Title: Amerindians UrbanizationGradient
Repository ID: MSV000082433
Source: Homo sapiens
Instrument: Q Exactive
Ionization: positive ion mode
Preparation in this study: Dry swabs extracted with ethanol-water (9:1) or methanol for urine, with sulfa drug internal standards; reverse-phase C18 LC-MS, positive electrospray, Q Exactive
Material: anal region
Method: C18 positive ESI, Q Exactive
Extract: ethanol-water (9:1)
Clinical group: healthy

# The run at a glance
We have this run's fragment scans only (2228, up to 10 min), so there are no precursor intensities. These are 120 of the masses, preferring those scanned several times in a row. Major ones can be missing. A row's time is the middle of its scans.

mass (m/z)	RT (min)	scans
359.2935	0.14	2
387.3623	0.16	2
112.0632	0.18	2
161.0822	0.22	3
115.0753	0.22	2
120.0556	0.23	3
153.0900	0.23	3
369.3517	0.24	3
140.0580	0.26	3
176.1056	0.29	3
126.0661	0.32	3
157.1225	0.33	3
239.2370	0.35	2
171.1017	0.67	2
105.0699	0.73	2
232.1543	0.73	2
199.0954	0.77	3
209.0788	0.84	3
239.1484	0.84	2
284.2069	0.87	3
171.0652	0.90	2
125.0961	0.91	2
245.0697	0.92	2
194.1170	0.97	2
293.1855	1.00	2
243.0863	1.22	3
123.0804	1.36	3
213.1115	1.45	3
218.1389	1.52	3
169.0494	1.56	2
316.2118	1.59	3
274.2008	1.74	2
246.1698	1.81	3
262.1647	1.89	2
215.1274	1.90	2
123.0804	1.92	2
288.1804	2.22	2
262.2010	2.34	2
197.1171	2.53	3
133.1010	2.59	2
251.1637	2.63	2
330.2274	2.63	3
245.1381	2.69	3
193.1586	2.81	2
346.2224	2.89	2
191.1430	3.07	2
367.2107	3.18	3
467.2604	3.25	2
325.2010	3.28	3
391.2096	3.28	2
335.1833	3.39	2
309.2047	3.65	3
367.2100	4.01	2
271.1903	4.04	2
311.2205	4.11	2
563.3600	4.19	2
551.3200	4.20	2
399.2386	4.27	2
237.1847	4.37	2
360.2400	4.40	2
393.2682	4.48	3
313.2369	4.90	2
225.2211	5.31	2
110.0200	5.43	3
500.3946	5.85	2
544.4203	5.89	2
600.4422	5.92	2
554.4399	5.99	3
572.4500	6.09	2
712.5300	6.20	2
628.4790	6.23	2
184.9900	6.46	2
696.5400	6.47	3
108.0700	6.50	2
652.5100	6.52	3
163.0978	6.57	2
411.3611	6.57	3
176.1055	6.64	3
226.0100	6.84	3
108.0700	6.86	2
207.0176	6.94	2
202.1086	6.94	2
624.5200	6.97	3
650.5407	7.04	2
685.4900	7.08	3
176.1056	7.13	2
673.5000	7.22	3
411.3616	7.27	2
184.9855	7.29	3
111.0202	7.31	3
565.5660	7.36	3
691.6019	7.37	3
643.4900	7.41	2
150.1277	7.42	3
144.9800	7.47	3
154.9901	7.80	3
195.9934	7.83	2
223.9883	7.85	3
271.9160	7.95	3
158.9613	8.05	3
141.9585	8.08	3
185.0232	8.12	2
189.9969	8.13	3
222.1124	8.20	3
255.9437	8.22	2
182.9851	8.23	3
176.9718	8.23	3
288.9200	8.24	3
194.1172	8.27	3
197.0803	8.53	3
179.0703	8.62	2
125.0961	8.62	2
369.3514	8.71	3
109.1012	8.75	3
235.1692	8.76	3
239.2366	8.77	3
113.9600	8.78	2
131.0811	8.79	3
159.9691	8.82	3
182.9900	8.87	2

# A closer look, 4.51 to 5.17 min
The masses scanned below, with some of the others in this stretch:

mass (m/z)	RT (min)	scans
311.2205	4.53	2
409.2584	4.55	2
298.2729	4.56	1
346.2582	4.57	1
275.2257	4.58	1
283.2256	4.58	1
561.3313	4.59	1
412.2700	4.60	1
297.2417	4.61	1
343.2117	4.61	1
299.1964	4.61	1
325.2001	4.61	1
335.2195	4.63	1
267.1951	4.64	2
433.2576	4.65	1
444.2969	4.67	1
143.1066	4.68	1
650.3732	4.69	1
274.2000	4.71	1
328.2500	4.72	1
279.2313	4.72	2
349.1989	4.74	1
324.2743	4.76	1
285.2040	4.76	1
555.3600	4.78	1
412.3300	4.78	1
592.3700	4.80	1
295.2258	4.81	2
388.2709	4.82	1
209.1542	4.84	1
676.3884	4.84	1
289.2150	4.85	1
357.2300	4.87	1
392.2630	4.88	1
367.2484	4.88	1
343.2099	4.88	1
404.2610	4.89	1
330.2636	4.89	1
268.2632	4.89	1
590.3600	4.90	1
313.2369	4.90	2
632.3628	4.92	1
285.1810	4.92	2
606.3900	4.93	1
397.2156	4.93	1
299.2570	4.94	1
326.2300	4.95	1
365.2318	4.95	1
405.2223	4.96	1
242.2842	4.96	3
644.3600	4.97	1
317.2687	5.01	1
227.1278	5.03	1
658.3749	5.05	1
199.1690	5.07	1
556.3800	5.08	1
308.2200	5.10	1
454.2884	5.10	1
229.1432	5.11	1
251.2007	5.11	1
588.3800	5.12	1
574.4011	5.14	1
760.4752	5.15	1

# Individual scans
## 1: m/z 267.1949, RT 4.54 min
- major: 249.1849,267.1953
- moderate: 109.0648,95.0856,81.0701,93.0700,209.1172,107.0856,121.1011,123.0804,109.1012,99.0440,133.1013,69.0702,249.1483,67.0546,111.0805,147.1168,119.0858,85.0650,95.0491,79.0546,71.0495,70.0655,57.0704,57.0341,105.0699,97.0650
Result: Precursor loses H2O to 249.1849. By mass alone: 147.1168 C11H15+, 119.0858 C9H11+, 111.0805 C7H11O+, 109.1012 C8H13+, 107.0856 C8H11+, 105.0699 C8H9+, 97.0650 C6H9O+, 95.0856 C7H11+, 93.0700 C7H9+, 85.0650 C5H9O+, 81.0701 C6H9+, 79.0546 C6H7+, 71.0495 C4H7O+, 69.0702 C5H9+, 67.0546 C5H7+, 57.0704 C4H9+, 57.0341 C3H5O+.

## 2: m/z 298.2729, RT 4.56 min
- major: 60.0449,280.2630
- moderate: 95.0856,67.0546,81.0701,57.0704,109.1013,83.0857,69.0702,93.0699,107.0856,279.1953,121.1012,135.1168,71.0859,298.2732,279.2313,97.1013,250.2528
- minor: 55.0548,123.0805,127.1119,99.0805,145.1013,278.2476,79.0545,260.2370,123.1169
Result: Tentatively the lipid SPB 18:2;O2 (C18H35NO2, [M+H]+). Confidence 0.51.
Fragment ions:
- 55.0548 = C4H7+
- 57.0704 = C4H9+
- 60.0449 = C2H6NO+
- 67.0546 = C5H7+
- 69.0702 = C5H9+
- 71.0859 = C5H11+
- 79.0545 = C6H7+
- 81.0701 = C6H9+
- 83.0857 = C6H11+
- 93.0699 = C7H9+
- 95.0856 = C7H11+
- 97.1013 = C7H13+
- 99.0805 = C6H11O+
- 107.0856 = C8H11+
- 109.1013 = C8H13+
- 123.1169 = C9H15+
- 127.1119 = C8H15O+
- 135.1168 = C10H15+
- 145.1013 = C11H13+
- 250.2528 = C17H32N+
- 280.2630 = C18H34NO+
- 298.2732 = precursor

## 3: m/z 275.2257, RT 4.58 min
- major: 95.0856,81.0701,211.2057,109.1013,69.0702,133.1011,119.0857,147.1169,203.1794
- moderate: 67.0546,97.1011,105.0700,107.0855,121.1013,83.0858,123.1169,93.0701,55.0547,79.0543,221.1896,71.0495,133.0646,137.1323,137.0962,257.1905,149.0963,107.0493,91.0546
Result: By mass alone: 97.1011 C7H13+, 83.0858 C6H11+, 71.0495 C4H7O+, 69.0702 C5H9+, 67.0546 C5H7+, 55.0547 C4H7+.

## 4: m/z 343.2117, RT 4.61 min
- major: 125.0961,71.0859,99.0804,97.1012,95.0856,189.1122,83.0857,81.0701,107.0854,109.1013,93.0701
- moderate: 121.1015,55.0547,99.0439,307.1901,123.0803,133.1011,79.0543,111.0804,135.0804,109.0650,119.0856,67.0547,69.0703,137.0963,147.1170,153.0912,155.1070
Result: Tentative composition C18H31O6+. A better scan would help confirm this. Confidence 0.88.
Fragment ions:
- 55.0547 = C4H7+
- 67.0547 = C5H7+
- 69.0703 = C5H9+
- 71.0859 = C5H11+
- 79.0543 = C6H7+
- 81.0701 = C6H9+
- 83.0857 = C6H11+
- 93.0701 = C7H9+
- 95.0856 = C7H11+
- 97.1012 = C7H13+
- 99.0439 = C5H7O2+
- 99.0804 = C6H11O+
- 107.0854 = C8H11+
- 109.0650 = C7H9O+
- 109.1013 = C8H13+
- 111.0804 = C7H11O+
- 119.0856 = C9H11+
- 135.0804 = C9H11O+
- 137.0963 = C9H13O+
- 147.1170 = C11H15+
- 153.0912 = C9H13O2+
- 155.1070 = C9H15O2+
- 189.1122 = C9H17O4+
- 307.1901 = C18H27O4+

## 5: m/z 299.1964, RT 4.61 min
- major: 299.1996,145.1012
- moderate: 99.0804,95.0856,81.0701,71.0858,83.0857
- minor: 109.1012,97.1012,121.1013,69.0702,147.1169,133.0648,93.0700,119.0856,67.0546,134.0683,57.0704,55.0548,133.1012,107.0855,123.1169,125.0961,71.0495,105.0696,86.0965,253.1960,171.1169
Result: Tentative composition C18H28NaO2+. Another ion of the same compound would help confirm this. Confidence 0.69.
Fragment ions:
- 55.0548 = C4H7+
- 57.0704 = C4H9+
- 67.0546 = C5H7+
- 69.0702 = C5H9+
- 71.0495 = C4H7O+
- 71.0858 = C5H11+
- 81.0701 = C6H9+
- 83.0857 = C6H11+
- 93.0700 = C7H9+
- 95.0856 = C7H11+
- 97.1012 = C7H13+
- 99.0804 = C6H11O+
- 105.0696 = C8H9+
- 107.0855 = C8H11+
- 109.1012 = C8H13+
- 119.0856 = C9H11+
- 123.1169 = C9H15+
- 133.0648 = C9H9O+
- 145.1012 = C11H13+
- 147.1169 = C11H15+
- 171.1169 = C13H15+
- 299.1996 = precursor

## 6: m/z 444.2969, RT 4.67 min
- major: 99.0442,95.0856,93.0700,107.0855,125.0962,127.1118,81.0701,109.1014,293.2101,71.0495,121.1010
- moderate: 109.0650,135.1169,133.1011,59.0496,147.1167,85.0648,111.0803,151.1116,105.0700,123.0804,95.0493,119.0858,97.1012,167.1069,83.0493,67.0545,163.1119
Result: Likely formula C23H38O7 ([M+NH4]+, ion C23H42NO7+). A better scan would help confirm this. Confidence 0.75.
Fragment ions:
- 59.0496 = C3H7O+
- 67.0545 = C5H7+
- 71.0495 = C4H7O+
- 81.0701 = C6H9+
- 83.0493 = C5H7O+
- 85.0648 = C5H9O+
- 93.0700 = C7H9+
- 95.0493 = C6H7O+
- 95.0856 = C7H11+
- 97.1012 = C7H13+
- 99.0442 = C5H7O2+
- 105.0700 = C8H9+
- 107.0855 = C8H11+
- 109.0650 = C7H9O+
- 109.1014 = C8H13+
- 111.0803 = C7H11O+
- 119.0858 = C9H11+
- 127.1118 = C8H15O+
- 135.1169 = C10H15+
- 147.1167 = C11H15+
- 151.1116 = C10H15O+
- 163.1119 = C11H15O+
- 167.1069 = C10H15O2+
- 293.2101 = C18H29O3+

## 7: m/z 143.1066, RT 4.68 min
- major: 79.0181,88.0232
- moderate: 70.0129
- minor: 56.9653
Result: Likely formula C8H14O2 ([M+H]+, ion C8H15O2+). Much of the strong signal is not assigned to this ion.

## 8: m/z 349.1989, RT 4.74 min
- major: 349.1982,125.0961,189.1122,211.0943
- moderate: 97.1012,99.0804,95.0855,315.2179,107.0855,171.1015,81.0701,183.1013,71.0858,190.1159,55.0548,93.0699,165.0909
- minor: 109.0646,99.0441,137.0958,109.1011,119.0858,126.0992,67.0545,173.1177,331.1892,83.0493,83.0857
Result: Formula candidates: C18H30NaO5+ 0.26. Precursor loses H2O to 331.1892. By mass alone: 173.1177 C9H17O3+, 119.0858 C9H11+, 109.1011 C8H13+, 107.0855 C8H11+, 99.0441 C5H7O2+, 97.1012 C7H13+, 95.0855 C7H11+, 93.0699 C7H9+, 83.0857 C6H11+, 83.0493 C5H7O+, 81.0701 C6H9+, 71.0858 C5H11+, 67.0545 C5H7+, 55.0548 C4H7+.

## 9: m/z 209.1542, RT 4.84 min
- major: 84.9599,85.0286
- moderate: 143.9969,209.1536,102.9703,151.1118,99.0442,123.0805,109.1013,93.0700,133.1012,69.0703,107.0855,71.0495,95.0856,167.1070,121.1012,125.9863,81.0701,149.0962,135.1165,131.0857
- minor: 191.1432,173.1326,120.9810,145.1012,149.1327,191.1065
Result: Tentative composition C13H21O2+. Confidence 0.86.
Fragment ions:
- 69.0703 = C5H9+
- 71.0495 = C4H7O+
- 81.0701 = C6H9+
- 85.0286 = C4H5O2+
- 93.0700 = C7H9+
- 95.0856 = C7H11+
- 99.0442 = C5H7O2+
- 107.0855 = C8H11+
- 109.1013 = C8H13+
- 131.0857 = C10H11+
- 135.1165 = C10H15+
- 145.1012 = C11H13+
- 149.0962 = C10H13O+
- 149.1327 = C11H17+
- 151.1118 = C10H15O+
- 167.1070 = C10H15O2+
- 173.1326 = C13H17+
- 191.1432 = C13H19O+
- 209.1536 = precursor
Possible structures for C13H20O2 [M+H]+ (probability):
- CC(=O)C=CC12OC1(C)CCCC2(C)C, p=0.33
- CC1CC=C2C(C)(C)CC(=O)CC2(C)O1, p=0.06
- something else, p=0.61

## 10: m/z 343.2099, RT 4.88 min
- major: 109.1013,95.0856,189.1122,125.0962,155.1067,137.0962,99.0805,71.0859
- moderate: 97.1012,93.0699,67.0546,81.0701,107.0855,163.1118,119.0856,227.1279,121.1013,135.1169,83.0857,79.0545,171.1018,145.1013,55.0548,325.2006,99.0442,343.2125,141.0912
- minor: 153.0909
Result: Likely formula C18H30O6 ([M+H]+, ion C18H31O6+). Confidence 0.87.
Fragment ions:
- 55.0548 = C4H7+
- 67.0546 = C5H7+
- 71.0859 = C5H11+
- 79.0545 = C6H7+
- 81.0701 = C6H9+
- 83.0857 = C6H11+
- 93.0699 = C7H9+
- 95.0856 = C7H11+
- 97.1012 = C7H13+
- 99.0442 = C5H7O2+
- 99.0805 = C6H11O+
- 107.0855 = C8H11+
- 109.1013 = C8H13+
- 119.0856 = C9H11+
- 135.1169 = C10H15+
- 137.0962 = C9H13O+
- 141.0912 = C8H13O2+
- 145.1013 = C11H13+
- 153.0909 = C9H13O2+
- 155.1067 = C9H15O2+
- 163.1118 = C11H15O+
- 171.1018 = C9H15O3+
- 189.1122 = C9H17O4+
- 227.1279 = C12H19O4+
- 325.2006 = C18H29O5+
- 343.2125 = precursor

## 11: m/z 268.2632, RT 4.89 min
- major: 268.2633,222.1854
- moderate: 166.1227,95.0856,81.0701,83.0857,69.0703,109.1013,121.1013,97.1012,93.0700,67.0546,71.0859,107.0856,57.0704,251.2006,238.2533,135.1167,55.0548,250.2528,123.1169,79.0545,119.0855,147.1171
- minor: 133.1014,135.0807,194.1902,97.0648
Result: Tentative composition C17H34NO+. Confidence 0.76.
Fragment ions:
- 55.0548 = C4H7+
- 57.0704 = C4H9+
- 67.0546 = C5H7+
- 69.0703 = C5H9+
- 71.0859 = C5H11+
- 79.0545 = C6H7+
- 81.0701 = C6H9+
- 83.0857 = C6H11+
- 93.0700 = C7H9+
- 95.0856 = C7H11+
- 97.0648 = C6H9O+
- 97.1012 = C7H13+
- 107.0856 = C8H11+
- 109.1013 = C8H13+
- 119.0855 = C9H11+
- 123.1169 = C9H15+
- 135.1167 = C10H15+
- 147.1171 = C11H15+
- 194.1902 = C13H24N+
- 238.2533 = C16H32N+
- 250.2528 = C17H32N+
- 268.2633 = precursor

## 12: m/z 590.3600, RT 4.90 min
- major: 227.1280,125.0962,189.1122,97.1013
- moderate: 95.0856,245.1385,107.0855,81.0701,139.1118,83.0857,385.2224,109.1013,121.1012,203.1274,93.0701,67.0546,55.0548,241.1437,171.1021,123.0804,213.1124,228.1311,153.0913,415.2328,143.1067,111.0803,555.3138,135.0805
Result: By mass alone: 171.1021 C9H15O3+, 143.1067 C8H15O2+, 135.0805 C9H11O+, 109.1013 C8H13+, 107.0855 C8H11+, 97.1013 C7H13+, 95.0856 C7H11+, 93.0701 C7H9+, 83.0857 C6H11+, 81.0701 C6H9+, 67.0546 C5H7+, 55.0548 C4H7+.

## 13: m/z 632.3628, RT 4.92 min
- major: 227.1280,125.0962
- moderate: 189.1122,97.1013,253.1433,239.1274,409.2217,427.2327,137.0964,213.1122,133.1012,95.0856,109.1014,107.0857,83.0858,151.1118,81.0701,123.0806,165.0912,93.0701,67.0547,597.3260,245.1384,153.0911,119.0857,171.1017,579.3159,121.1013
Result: Formula candidates: C31H54NO12+ 0.50. Precursor loses H2O + NH3 to 597.3260. By mass alone: 151.1118 C10H15O+, 137.0964 C9H13O+, 119.0857 C9H11+, 109.1014 C8H13+, 107.0857 C8H11+, 97.1013 C7H13+, 95.0856 C7H11+, 93.0701 C7H9+, 83.0858 C6H11+, 81.0701 C6H9+, 67.0547 C5H7+.

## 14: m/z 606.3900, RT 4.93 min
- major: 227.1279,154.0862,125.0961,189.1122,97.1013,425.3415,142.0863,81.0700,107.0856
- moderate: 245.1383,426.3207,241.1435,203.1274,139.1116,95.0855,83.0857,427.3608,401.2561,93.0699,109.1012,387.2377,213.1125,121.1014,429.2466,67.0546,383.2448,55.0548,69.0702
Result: Formula candidates: C36H52N3O5+ 0.14. By mass alone: 142.0863 C7H12NO2+, 109.1012 C8H13+, 107.0856 C8H11+, 97.1013 C7H13+, 95.0855 C7H11+, 93.0699 C7H9+, 83.0857 C6H11+, 81.0700 C6H9+, 69.0702 C5H9+, 67.0546 C5H7+, 55.0548 C4H7+.

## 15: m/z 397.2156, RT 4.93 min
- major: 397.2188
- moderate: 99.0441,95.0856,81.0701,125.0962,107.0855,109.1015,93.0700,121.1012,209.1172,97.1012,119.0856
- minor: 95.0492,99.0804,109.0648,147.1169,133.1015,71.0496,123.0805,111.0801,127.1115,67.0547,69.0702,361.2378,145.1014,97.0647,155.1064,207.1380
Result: Formula candidates: C28H29O2+ 0.61; C20H33N2O4S+ 0.36. Assuming C28H29O2+: fragment formulas: 207.1380 C13H19O2+, 155.1064 C9H15O2+, 147.1169 C11H15+, 145.1014 C11H13+, 127.1115 C8H15O+, 119.0856 C9H11+, 111.0801 C7H11O+, 109.1015 C8H13+, 109.0648 C7H9O+, 107.0855 C8H11+, 99.0804 C6H11O+, 99.0441 C5H7O2+, 97.1012 C7H13+, 97.0647 C6H9O+, 95.0856 C7H11+, 95.0492 C6H7O+, 93.0700 C7H9+, 81.0701 C6H9+, 71.0496 C4H7O+, 69.0702 C5H9+, 67.0547 C5H7+.

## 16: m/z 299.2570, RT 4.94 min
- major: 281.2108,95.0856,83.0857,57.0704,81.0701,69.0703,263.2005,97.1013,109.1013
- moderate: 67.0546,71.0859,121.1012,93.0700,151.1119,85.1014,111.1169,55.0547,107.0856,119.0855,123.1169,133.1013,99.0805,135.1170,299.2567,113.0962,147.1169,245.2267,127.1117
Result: Likely formula C18H34O3 ([M+H]+, ion C18H35O3+). Confidence 0.76.
Fragment ions:
- 55.0547 = C4H7+
- 57.0704 = C4H9+
- 67.0546 = C5H7+
- 69.0703 = C5H9+
- 71.0859 = C5H11+
- 81.0701 = C6H9+
- 83.0857 = C6H11+
- 85.1014 = C6H13+
- 93.0700 = C7H9+
- 95.0856 = C7H11+
- 97.1013 = C7H13+
- 99.0805 = C6H11O+
- 107.0856 = C8H11+
- 109.1013 = C8H13+
- 111.1169 = C8H15+
- 113.0962 = C7H13O+
- 119.0855 = C9H11+
- 123.1169 = C9H15+
- 127.1117 = C8H15O+
- 135.1170 = C10H15+
- 147.1169 = C11H15+
- 151.1119 = C10H15O+
- 245.2267 = C18H29+
- 299.2567 = precursor

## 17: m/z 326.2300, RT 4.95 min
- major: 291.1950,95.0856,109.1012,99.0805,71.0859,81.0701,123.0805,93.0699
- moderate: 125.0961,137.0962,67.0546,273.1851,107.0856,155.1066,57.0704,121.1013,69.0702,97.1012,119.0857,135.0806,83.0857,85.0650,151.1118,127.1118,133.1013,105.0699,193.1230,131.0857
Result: By mass alone: 127.1118 C8H15O+, 119.0857 C9H11+, 109.1012 C8H13+, 107.0856 C8H11+, 105.0699 C8H9+, 99.0805 C6H11O+, 97.1012 C7H13+, 95.0856 C7H11+, 93.0699 C7H9+, 85.0650 C5H9O+, 83.0857 C6H11+, 81.0701 C6H9+, 71.0859 C5H11+, 69.0702 C5H9+, 67.0546 C5H7+, 57.0704 C4H9+.

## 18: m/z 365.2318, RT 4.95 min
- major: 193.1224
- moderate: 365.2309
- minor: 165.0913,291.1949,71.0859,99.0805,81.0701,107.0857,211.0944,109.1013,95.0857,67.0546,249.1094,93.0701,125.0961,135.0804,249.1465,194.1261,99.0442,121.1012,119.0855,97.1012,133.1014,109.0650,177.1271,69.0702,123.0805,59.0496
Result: Likely formula C21H32O5 ([M+H]+, ion C21H33O5+). A better scan would help confirm this. Confidence 0.90.
Fragment ions:
- 67.0546 = C5H7+
- 71.0859 = C5H11+
- 81.0701 = C6H9+
- 93.0701 = C7H9+
- 95.0857 = C7H11+
- 97.1012 = C7H13+
- 99.0442 = C5H7O2+
- 99.0805 = C6H11O+
- 107.0857 = C8H11+
- 109.1013 = C8H13+
- 119.0855 = C9H11+
- 135.0804 = C9H11O+
- 165.0913 = C10H13O2+
- 193.1224 = C12H17O2+
- 291.1949 = C18H27O3+
- 365.2309 = precursor
Possible structures for C21H32O5 [M+H]+ (probability):
- CC(C)=CCC(O)C1(O)C(O)=C(C(=O)CC(C)C)C(=O)C1CC=C(C)C, p=0.22
- CCC(C)C(=O)C1=C(O)C(O)(C(O)CC=C(C)C)C(CC=C(C)C)C1=O, p=0.11
- CC(C)=CCC1=C(O)C(O)(CCC(C)C)C(=O)C(C(=O)CC(C)C)=C1O, p=0.04
- something else, p=0.63

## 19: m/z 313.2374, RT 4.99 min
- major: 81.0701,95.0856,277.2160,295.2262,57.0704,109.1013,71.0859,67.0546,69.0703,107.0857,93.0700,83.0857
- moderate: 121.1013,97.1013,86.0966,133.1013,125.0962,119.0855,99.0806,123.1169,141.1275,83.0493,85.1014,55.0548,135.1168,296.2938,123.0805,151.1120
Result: Precursor loses H2O to 295.2262, 2 H2O to 277.2160. By mass alone: 151.1120 C10H15O+, 141.1275 C9H17O+, 135.1168 C10H15+, 123.1169 C9H15+, 109.1013 C8H13+, 107.0857 C8H11+, 99.0806 C6H11O+, 97.1013 C7H13+, 95.0856 C7H11+, 93.0700 C7H9+, 86.0966 C5H12N+, 85.1014 C6H13+, 83.0857 C6H11+, 83.0493 C5H7O+, 81.0701 C6H9+, 71.0859 C5H11+, 69.0703 C5H9+, 67.0546 C5H7+, 57.0704 C4H9+, 55.0548 C4H7+.

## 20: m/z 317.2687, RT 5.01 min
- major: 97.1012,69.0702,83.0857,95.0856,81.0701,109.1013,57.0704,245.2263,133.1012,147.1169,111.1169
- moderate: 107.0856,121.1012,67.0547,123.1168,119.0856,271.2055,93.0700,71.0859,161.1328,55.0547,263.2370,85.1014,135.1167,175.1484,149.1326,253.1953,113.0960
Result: [M+H]+ of C18H36O4; probably 9,10-Dihydroxystearic acid, CCCCCCCCC(O)C(O)CCCCCCCC(=O)O or a near isomer. Confidence 0.83. Likely class: Fatty Acyls.
Fragment ions:
- 55.0547 = C4H7+
- 57.0704 = C4H9+
- 67.0547 = C5H7+
- 69.0702 = C5H9+
- 71.0859 = C5H11+
- 81.0701 = C6H9+
- 83.0857 = C6H11+
- 85.1014 = C6H13+
- 93.0700 = C7H9+
- 95.0856 = C7H11+
- 97.1012 = C7H13+
- 107.0856 = C8H11+
- 109.1013 = C8H13+
- 111.1169 = C8H15+
- 113.0960 = C7H13O+
- 119.0856 = C9H11+
- 123.1168 = C9H15+
- 135.1167 = C10H15+
- 147.1169 = C11H15+
- 149.1326 = C11H17+
- 161.1328 = C12H17+
- 245.2263 = C18H29+
- 263.2370 = C18H31O+

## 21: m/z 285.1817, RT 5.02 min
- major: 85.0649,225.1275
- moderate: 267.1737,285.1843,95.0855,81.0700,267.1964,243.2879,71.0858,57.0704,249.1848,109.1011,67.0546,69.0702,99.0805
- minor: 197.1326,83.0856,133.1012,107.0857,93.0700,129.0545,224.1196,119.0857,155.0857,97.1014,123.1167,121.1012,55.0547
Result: By mass alone: 123.1167 C9H15+, 119.0857 C9H11+, 109.1011 C8H13+, 107.0857 C8H11+, 99.0805 C6H11O+, 97.1014 C7H13+, 95.0855 C7H11+, 93.0700 C7H9+, 85.0649 C5H9O+, 83.0856 C6H11+, 81.0700 C6H9+, 71.0858 C5H11+, 69.0702 C5H9+, 67.0546 C5H7+, 57.0704 C4H9+, 55.0547 C4H7+.

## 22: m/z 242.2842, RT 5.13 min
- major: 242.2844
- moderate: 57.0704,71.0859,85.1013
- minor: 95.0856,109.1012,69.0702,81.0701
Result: Ion formula C16H36N+; adduct and structure open. Confidence 1.00. Likely class: Organonitrogen compounds.
Fragment ions:
- 57.0704 = C4H9+
- 71.0859 = C5H11+
- 85.1013 = C6H13+
- 242.2844 = precursor

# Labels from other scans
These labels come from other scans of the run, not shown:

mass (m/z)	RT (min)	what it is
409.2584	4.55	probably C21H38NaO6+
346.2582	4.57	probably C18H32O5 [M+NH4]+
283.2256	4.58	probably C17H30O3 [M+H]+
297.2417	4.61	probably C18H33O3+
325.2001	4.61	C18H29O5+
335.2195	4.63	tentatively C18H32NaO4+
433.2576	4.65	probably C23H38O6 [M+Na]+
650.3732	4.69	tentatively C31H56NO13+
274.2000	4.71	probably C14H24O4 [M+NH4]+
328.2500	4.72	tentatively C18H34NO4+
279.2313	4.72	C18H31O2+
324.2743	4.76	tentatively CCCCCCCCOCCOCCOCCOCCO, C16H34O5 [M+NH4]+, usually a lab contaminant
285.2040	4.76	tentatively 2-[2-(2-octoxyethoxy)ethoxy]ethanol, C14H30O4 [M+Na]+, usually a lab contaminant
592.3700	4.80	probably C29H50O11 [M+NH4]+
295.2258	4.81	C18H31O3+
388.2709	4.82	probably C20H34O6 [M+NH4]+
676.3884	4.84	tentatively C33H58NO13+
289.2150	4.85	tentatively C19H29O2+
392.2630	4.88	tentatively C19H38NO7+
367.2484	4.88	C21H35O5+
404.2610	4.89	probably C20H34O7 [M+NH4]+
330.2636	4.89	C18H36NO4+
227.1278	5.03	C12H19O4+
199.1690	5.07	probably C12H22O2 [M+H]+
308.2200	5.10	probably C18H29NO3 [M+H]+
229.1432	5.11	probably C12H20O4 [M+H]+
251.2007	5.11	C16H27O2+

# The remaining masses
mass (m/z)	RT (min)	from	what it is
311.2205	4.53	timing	probably [M+H-H2O]+ of the molecule that gives 346.2582 (C18H32O5)
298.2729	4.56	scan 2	tentatively SPB 18:2;O2, C18H35NO2 [M+H]+
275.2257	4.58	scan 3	unknown
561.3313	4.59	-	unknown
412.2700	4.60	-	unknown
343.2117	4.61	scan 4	tentatively C18H31O6+
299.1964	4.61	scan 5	tentatively C18H28NaO2+
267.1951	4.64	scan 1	unknown
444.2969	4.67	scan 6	probably C23H38O7 [M+NH4]+
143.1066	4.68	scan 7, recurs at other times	probably C8H14O2 [M+H]+ (the spectrum may be mixed) (perhaps background, or a peak's tail)
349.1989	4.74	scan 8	unknown
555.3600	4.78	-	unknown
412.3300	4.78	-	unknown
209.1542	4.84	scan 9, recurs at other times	tentatively C13H21O2+ (perhaps background, or a peak's tail)
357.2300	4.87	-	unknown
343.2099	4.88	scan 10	probably C18H30O6 [M+H]+
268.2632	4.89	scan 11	tentatively C17H34NO+
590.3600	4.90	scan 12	unknown
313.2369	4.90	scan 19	unknown
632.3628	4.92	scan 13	unknown
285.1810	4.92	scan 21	unknown
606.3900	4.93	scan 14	unknown
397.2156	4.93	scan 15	unknown
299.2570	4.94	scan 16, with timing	probably [M+H-H2O]+ of the molecule that gives 317.2687 (likely 9,10-Dihydroxystearic acid or an isomer)
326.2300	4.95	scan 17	unknown
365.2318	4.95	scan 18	probably C21H32O5 [M+H]+
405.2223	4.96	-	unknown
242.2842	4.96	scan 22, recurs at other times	C16H36N+ (perhaps background, or a peak's tail)
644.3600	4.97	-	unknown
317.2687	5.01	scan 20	likely 9,10-Dihydroxystearic acid or an isomer, C18H36O4 [M+H]+
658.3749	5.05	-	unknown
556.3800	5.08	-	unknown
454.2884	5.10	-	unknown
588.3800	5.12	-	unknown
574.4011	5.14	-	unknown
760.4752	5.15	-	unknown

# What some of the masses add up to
- At 4.57 min, 2 masses probably come from one molecule, C18H32O5: 346.2582 [M+NH4]+ and 311.2205 [M+H-H2O]+.
- At 5.01 min, 2 masses probably come from one molecule, likely 9,10-Dihydroxystearic acid or an isomer (C18H36O4): 317.2687 [M+H]+ and 299.2570 [M+H-H2O]+.